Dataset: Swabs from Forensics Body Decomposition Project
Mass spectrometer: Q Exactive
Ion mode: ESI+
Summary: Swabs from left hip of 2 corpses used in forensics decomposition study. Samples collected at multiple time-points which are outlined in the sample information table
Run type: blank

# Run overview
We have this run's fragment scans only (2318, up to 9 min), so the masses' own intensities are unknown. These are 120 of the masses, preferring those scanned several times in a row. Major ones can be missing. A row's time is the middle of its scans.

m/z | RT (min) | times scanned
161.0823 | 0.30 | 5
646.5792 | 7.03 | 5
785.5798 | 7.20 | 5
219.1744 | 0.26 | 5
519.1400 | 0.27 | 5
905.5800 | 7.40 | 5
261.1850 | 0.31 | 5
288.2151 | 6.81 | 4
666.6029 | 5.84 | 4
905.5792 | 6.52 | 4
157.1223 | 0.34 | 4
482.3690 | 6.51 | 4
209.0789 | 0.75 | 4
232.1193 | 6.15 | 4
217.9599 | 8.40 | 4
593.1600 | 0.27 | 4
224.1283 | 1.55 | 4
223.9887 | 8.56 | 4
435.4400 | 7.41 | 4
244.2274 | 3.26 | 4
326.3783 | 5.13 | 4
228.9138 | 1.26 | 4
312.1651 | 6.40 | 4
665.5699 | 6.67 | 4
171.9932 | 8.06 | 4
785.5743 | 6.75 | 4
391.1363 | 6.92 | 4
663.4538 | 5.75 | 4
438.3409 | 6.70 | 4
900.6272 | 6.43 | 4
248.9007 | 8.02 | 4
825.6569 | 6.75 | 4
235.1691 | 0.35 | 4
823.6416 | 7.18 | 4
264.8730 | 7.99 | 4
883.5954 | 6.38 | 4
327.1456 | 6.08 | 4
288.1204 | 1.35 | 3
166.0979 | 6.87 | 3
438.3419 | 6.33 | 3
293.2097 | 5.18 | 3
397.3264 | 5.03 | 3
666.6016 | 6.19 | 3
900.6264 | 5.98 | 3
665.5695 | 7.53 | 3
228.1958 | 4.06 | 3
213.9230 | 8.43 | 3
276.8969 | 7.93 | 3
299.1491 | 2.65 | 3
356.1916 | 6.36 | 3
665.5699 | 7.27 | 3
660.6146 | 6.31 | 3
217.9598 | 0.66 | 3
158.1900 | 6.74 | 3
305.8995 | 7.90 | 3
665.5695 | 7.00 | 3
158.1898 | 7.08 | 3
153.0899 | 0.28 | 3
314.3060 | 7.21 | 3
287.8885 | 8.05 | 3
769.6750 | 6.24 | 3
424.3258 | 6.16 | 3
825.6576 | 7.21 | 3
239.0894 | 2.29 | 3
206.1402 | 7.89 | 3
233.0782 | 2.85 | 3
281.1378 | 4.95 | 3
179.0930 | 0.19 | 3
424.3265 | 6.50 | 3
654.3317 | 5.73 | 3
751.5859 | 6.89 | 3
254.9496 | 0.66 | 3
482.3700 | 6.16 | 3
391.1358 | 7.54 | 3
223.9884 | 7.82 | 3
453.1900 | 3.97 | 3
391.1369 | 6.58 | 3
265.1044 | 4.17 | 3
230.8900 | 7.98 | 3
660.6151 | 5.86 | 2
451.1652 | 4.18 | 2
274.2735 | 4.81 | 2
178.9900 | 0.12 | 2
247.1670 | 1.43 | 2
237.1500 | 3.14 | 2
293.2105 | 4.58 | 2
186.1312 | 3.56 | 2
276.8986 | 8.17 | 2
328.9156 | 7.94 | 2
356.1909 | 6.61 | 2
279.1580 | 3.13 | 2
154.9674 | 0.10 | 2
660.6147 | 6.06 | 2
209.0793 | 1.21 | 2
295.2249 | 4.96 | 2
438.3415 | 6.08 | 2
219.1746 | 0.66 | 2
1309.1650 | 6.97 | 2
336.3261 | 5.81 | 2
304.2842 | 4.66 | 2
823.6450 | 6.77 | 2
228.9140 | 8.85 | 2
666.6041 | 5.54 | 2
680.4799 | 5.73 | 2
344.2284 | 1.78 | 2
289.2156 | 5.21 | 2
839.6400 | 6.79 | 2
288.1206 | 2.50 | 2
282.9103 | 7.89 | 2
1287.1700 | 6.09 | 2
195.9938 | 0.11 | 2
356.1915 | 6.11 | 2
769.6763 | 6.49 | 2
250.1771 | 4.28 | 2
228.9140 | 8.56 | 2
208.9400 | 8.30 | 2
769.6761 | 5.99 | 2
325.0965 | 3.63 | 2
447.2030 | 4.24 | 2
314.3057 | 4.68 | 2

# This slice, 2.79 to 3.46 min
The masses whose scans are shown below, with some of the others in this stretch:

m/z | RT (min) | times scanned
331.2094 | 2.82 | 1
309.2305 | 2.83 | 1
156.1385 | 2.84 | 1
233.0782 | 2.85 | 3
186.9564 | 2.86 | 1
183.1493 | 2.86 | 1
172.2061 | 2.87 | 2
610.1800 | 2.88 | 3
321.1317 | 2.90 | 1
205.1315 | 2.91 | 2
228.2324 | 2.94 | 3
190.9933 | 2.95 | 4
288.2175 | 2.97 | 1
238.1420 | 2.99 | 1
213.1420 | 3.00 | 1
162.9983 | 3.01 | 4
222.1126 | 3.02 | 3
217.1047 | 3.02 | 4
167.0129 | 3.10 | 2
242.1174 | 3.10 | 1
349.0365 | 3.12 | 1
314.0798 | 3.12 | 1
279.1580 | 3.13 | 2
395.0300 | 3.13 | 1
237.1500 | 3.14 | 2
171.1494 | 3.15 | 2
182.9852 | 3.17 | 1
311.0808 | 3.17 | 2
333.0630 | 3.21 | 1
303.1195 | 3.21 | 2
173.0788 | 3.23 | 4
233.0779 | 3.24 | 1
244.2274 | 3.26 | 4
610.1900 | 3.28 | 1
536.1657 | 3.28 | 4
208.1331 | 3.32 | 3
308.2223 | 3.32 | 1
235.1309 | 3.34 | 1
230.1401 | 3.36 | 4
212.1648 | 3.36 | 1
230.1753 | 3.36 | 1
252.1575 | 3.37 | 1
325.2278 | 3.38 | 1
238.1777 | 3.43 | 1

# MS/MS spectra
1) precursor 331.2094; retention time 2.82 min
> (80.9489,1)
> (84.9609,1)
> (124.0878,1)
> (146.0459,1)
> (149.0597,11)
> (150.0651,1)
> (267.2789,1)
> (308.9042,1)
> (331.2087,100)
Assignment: Composition C15H32NaO6+; not identified further. This ion alone may not settle the call.

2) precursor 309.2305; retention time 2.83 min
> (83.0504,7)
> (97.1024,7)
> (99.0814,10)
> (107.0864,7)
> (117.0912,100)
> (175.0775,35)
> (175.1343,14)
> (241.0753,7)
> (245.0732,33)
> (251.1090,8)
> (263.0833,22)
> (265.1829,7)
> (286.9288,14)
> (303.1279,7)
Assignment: Low-mass fragments fit 107.0864 C8H11+, 99.0814 C6H11O+, 97.1024 C7H13+, 83.0504 C5H7O+. Formula: undetermined. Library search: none.

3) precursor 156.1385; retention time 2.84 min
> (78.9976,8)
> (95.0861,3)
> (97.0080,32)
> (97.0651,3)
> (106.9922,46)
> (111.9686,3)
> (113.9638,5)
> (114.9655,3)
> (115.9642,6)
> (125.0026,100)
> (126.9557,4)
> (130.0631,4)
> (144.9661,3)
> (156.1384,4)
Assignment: Tentative composition C9H18NO+. May be an in-source fragment. Some main peaks are unassigned, so the spectrum may be mixed.

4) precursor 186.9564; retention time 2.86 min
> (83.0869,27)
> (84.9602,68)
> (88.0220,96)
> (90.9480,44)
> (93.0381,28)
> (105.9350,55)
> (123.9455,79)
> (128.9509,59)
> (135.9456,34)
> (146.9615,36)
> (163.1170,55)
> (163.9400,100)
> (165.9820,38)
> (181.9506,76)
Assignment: Likely inorganic or metal-containing ion. Confidence 0.80.

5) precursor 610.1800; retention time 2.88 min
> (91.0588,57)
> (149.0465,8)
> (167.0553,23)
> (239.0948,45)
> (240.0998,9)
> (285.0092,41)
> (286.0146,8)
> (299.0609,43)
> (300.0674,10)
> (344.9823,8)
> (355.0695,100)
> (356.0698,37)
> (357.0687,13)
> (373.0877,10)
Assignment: Likely siloxane background ion. Confidence 0.95.

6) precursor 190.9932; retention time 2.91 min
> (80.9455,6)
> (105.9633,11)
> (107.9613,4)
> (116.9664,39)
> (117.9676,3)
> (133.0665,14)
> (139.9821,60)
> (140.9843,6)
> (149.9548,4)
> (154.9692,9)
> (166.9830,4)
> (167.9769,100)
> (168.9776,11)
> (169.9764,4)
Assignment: Likely inorganic or metal-containing ion. Confidence 0.80.

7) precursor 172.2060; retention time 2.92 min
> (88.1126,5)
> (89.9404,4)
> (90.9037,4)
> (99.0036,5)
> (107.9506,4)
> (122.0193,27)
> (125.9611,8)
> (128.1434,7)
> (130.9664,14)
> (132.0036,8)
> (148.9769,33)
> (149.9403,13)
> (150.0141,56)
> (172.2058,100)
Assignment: Tentative composition C11H26N+. Some main peaks are unassigned, so the spectrum may be mixed.

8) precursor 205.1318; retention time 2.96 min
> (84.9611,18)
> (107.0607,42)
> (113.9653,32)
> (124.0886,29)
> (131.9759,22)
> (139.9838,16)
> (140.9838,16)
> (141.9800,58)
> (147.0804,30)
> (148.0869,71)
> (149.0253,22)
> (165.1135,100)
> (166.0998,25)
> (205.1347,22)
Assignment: Low-mass fragments fit 148.0869 C8H10N3+. Formula: undetermined. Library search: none.

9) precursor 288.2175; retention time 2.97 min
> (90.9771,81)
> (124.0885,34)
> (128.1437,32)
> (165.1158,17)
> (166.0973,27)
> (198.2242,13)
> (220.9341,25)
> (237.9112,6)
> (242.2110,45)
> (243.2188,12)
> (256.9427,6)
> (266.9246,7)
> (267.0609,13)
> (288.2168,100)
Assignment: Low-mass fragments fit 128.1437 C8H18N+. Formula: undetermined. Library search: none.

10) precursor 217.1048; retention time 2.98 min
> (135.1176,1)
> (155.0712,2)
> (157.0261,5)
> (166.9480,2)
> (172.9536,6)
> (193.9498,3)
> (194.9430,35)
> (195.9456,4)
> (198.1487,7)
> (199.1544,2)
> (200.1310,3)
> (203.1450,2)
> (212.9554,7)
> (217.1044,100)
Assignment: Likely inorganic or metal-containing ion. Confidence 0.80.

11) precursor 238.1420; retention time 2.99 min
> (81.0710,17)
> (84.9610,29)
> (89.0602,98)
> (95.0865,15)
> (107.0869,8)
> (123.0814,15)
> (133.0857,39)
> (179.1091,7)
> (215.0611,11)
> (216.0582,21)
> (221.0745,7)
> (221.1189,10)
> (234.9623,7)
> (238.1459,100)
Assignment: Low-mass fragments fit 95.0865 C7H11+, 89.0602 C4H9O2+, 81.0710 C6H9+. Formula: undetermined. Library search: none.

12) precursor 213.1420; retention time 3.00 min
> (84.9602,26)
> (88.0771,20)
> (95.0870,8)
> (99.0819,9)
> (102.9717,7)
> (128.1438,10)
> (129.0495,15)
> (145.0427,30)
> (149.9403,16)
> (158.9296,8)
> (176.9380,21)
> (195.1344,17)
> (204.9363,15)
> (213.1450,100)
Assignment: Low-mass fragments fit 128.1438 C8H18N+. Formula: undetermined. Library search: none.

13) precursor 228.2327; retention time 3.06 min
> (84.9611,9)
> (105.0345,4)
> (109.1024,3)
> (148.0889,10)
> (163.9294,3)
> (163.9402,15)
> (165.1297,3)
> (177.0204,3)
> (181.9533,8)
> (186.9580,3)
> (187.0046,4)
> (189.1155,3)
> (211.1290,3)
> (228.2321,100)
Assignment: Tentative composition C14H30NO+. The call may need more than this one scan.

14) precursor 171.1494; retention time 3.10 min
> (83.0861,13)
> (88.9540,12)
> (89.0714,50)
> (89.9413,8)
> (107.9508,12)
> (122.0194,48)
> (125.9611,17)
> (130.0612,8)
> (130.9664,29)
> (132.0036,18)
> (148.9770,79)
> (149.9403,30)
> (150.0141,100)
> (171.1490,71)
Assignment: Tentative composition C9H19N2O+. The call may need more than this one scan. Some main peaks are unassigned, so the spectrum may be mixed.

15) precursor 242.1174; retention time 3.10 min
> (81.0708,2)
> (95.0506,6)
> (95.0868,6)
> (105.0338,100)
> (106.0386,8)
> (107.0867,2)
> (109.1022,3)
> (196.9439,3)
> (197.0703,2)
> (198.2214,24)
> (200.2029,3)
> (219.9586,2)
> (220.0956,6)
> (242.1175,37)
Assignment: Tentative formulas, best first: C15H16NO2+, score 0.66. Top candidate: [M+H]+ of C15H15NO2. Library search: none.

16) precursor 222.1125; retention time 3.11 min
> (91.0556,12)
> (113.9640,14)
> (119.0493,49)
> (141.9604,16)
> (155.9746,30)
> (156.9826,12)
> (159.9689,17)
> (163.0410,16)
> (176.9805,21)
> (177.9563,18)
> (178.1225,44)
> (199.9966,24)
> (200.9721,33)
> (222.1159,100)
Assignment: Precursor loses CO2 to 178.1225. Formula: undetermined. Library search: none.

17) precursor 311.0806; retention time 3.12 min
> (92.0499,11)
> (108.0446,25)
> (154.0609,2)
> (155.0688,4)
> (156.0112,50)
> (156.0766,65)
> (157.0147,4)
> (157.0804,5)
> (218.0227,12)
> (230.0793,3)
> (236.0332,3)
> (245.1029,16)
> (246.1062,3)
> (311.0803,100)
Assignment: C12H14N4O4S, seen as [M+H]+. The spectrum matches Sulfadimethoxine, COc1cc(NS(=O)(=O)c2ccc(N)cc2)nc(OC)n1 (MSI level 2). The isomer Sulfadoxine (COc1ncnc(NS(=O)(=O)c2ccc(N)cc2)c1OC) fits about as well. Compound class: Benzenoids > Benzene and substituted derivatives.
Annotated peaks:
- 92.0499 C6H6N+
- 108.0446 C6H6NO+
- 154.0609 C6H8N3O2+ loss of C6H7NO2S
- 156.0112 C6H6NO2S+ loss of C6H9N3O2
- 156.0766 C6H10N3O2+ loss of C6H5NO2S
- 218.0227 C6H8N3O4S+ loss of C6H7N
- 245.1029 C12H13N4O2+ loss of H2O2S
- 311.0803 C12H15N4O4S+ precursor

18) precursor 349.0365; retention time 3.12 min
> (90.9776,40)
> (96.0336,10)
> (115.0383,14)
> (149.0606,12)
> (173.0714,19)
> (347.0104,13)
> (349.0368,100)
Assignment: Appears at about the same time as scan 17, and the two masses fit one molecule, C12H14N4O4S, as [M+H]+ there and [M+K]+ here. So this ion is probably C12H14KN4O4S+.
Annotated peaks:
- 149.0606 C9H9O2+ loss of C3H5KN4O2S
- 173.0714 C10H9N2O+ loss of C2H5KN2O3S
- 349.0368 C12H14KN4O4S+ precursor

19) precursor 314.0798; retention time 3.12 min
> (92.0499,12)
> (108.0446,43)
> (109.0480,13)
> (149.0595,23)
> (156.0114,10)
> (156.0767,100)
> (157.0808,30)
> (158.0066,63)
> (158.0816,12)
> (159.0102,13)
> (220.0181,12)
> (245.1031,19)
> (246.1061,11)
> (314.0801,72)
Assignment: Low-mass fragments fit 156.0767 C6H10N3O2+, 92.0499 C6H6N+. Tentative formulas, best first: C12H16N3O5S+, score 0.49. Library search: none.

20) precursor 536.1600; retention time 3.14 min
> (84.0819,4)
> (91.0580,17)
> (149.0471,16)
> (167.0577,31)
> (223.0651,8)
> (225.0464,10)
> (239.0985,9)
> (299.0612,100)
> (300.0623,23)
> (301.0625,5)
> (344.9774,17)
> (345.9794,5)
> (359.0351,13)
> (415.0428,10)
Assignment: Likely siloxane background ion. Confidence 0.95.

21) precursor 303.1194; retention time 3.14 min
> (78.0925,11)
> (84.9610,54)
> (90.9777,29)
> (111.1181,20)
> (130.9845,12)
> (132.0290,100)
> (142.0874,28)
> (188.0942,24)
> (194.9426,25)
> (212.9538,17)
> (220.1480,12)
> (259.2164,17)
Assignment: Low-mass fragments fit 142.0874 C7H12NO2+, 111.1181 C8H15+. Formula: undetermined. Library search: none.

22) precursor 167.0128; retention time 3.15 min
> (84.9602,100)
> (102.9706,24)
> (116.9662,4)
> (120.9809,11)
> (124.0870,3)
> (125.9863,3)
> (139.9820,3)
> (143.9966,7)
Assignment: Likely inorganic or metal-containing ion. Confidence 0.80.

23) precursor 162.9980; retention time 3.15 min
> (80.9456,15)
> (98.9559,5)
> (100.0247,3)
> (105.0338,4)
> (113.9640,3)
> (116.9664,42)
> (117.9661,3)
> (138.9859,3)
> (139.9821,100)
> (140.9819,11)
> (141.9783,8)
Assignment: Likely inorganic or metal-containing ion. Confidence 0.80.

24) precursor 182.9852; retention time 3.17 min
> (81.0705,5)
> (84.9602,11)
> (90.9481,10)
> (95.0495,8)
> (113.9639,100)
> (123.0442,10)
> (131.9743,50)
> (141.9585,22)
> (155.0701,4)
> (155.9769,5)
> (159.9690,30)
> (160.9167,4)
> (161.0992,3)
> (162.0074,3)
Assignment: Likely inorganic or metal-containing ion. Confidence 0.80.

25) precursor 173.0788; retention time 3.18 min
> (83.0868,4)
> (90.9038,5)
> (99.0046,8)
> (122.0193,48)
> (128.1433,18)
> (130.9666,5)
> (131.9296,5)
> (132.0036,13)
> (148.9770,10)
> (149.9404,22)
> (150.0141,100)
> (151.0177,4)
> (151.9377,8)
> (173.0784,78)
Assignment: Tentative composition C6H14NaO4+. The call may need more than this one scan. Some main peaks are unassigned, so the spectrum may be mixed.

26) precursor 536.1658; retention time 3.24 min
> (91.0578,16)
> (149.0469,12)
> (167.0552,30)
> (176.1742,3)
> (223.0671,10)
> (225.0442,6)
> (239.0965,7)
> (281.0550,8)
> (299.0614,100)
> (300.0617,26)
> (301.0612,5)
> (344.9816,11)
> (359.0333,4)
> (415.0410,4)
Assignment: Likely siloxane background ion. Confidence 0.95.

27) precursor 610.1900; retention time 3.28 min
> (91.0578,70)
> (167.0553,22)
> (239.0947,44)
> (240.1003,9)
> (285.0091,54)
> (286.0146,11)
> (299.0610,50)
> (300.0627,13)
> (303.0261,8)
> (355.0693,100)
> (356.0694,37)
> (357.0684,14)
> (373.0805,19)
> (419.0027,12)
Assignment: Likely siloxane background ion. Confidence 0.95.

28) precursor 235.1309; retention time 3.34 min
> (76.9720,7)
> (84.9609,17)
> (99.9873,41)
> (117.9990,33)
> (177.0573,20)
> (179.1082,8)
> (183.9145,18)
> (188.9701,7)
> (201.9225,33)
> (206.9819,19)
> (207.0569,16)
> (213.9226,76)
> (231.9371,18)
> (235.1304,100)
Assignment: Tentative composition C12H20NaO3+. This ion alone may not settle the call. Some main peaks are unassigned, so the spectrum may be mixed.

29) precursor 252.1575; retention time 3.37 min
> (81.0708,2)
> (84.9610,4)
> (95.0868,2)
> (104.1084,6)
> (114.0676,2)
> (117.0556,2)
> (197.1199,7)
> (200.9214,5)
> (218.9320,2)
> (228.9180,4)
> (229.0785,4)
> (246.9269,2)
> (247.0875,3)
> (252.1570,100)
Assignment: Low-mass fragments fit 117.0556 C5H9O3+, 95.0868 C7H11+, 81.0708 C6H9+. Formula: undetermined. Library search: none.

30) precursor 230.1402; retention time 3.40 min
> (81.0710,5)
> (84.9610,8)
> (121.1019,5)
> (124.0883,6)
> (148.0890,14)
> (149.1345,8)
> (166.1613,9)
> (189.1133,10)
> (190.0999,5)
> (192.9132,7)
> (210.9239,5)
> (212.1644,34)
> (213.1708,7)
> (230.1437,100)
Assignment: Low-mass fragments fit 121.1019 C9H13+, 81.0710 C6H9+. Formula: undetermined. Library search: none.

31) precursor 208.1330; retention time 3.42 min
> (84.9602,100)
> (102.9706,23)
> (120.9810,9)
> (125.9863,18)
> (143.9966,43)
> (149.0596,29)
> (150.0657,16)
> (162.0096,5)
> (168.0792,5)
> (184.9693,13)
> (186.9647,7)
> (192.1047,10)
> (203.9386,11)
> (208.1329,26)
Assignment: Tentative composition C12H18NO2+. Some main peaks are unassigned, so the spectrum may be mixed.

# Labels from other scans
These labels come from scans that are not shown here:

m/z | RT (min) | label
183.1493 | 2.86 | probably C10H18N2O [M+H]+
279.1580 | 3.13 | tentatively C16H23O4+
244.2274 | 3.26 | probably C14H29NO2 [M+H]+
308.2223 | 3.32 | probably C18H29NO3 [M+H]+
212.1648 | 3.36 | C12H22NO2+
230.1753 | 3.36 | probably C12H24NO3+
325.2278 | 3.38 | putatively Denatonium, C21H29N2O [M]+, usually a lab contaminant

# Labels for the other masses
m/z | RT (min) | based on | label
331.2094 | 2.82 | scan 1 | probably C15H32NaO6+
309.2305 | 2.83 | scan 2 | unassigned
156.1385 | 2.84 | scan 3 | tentatively C9H18NO+ (the spectrum may be mixed)
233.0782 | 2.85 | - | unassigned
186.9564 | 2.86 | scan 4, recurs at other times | probably an inorganic or metal-containing ion (perhaps background, or a peak's tail)
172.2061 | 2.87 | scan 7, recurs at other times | tentatively C11H26N+ (the spectrum may be mixed) (perhaps background, or a peak's tail)
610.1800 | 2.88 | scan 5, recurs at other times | probably a siloxane background ion (perhaps background, or a peak's tail)
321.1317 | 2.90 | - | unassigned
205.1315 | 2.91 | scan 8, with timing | probably [M+Na]+ of the molecule that gives 183.1493 (C10H18N2O)
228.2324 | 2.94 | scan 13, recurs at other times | tentatively C14H30NO+ (perhaps background, or a peak's tail)
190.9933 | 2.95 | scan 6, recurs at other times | probably an inorganic or metal-containing ion (perhaps background, or a peak's tail)
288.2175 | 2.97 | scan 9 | unassigned
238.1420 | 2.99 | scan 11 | unassigned
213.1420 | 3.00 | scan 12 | unassigned
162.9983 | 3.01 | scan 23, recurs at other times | probably an inorganic or metal-containing ion (perhaps background, or a peak's tail)
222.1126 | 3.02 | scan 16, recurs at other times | unassigned (perhaps background, or a peak's tail)
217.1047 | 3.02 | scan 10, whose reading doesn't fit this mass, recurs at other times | unassigned (perhaps background, or a peak's tail)
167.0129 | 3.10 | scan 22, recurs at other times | probably an inorganic or metal-containing ion (perhaps background, or a peak's tail)
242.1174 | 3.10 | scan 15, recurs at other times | unassigned (perhaps background, or a peak's tail)
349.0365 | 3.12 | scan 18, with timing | probably [M+K]+ of the molecule that gives 311.0808 (putatively Sulfadimethoxine or an isomer), often an added standard
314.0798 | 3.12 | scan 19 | unassigned
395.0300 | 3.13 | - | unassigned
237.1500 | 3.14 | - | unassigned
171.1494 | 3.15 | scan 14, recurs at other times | tentatively C9H19N2O+ (the spectrum may be mixed) (perhaps background, or a peak's tail)
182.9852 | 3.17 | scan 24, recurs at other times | probably an inorganic or metal-containing ion (perhaps background, or a peak's tail)
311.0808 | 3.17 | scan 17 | putatively Sulfadimethoxine or an isomer, C12H14N4O4S [M+H]+, often an added standard
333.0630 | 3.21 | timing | probably [M+Na]+ of the molecule that gives 311.0808 (putatively Sulfadimethoxine or an isomer), often an added standard
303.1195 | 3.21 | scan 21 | unassigned
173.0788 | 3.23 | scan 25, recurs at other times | tentatively C6H14NaO4+ (the spectrum may be mixed) (perhaps background, or a peak's tail)
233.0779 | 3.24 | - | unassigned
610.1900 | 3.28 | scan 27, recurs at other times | probably a siloxane background ion (perhaps background, or a peak's tail)
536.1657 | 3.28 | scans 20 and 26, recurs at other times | probably a siloxane background ion (perhaps background, or a peak's tail)
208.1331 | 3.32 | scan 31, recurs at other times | tentatively C12H18NO2+ (the spectrum may be mixed) (perhaps background, or a peak's tail)
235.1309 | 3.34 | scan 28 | tentatively C12H20NaO3+ (the spectrum may be mixed)
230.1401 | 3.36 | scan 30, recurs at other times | unassigned (perhaps background, or a peak's tail)
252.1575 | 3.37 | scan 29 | unassigned
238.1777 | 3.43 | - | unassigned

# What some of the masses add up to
- At 2.86 min, 2 masses probably come from one molecule, C10H18N2O: 183.1493 [M+H]+ and 205.1315 [M+Na]+.
- At 3.17 min, 3 masses probably come from one molecule, putatively Sulfadimethoxine or an isomer (C12H14N4O4S), often an added standard: 311.0808 [M+H]+, 333.0630 [M+Na]+ and 349.0365 [M+K]+.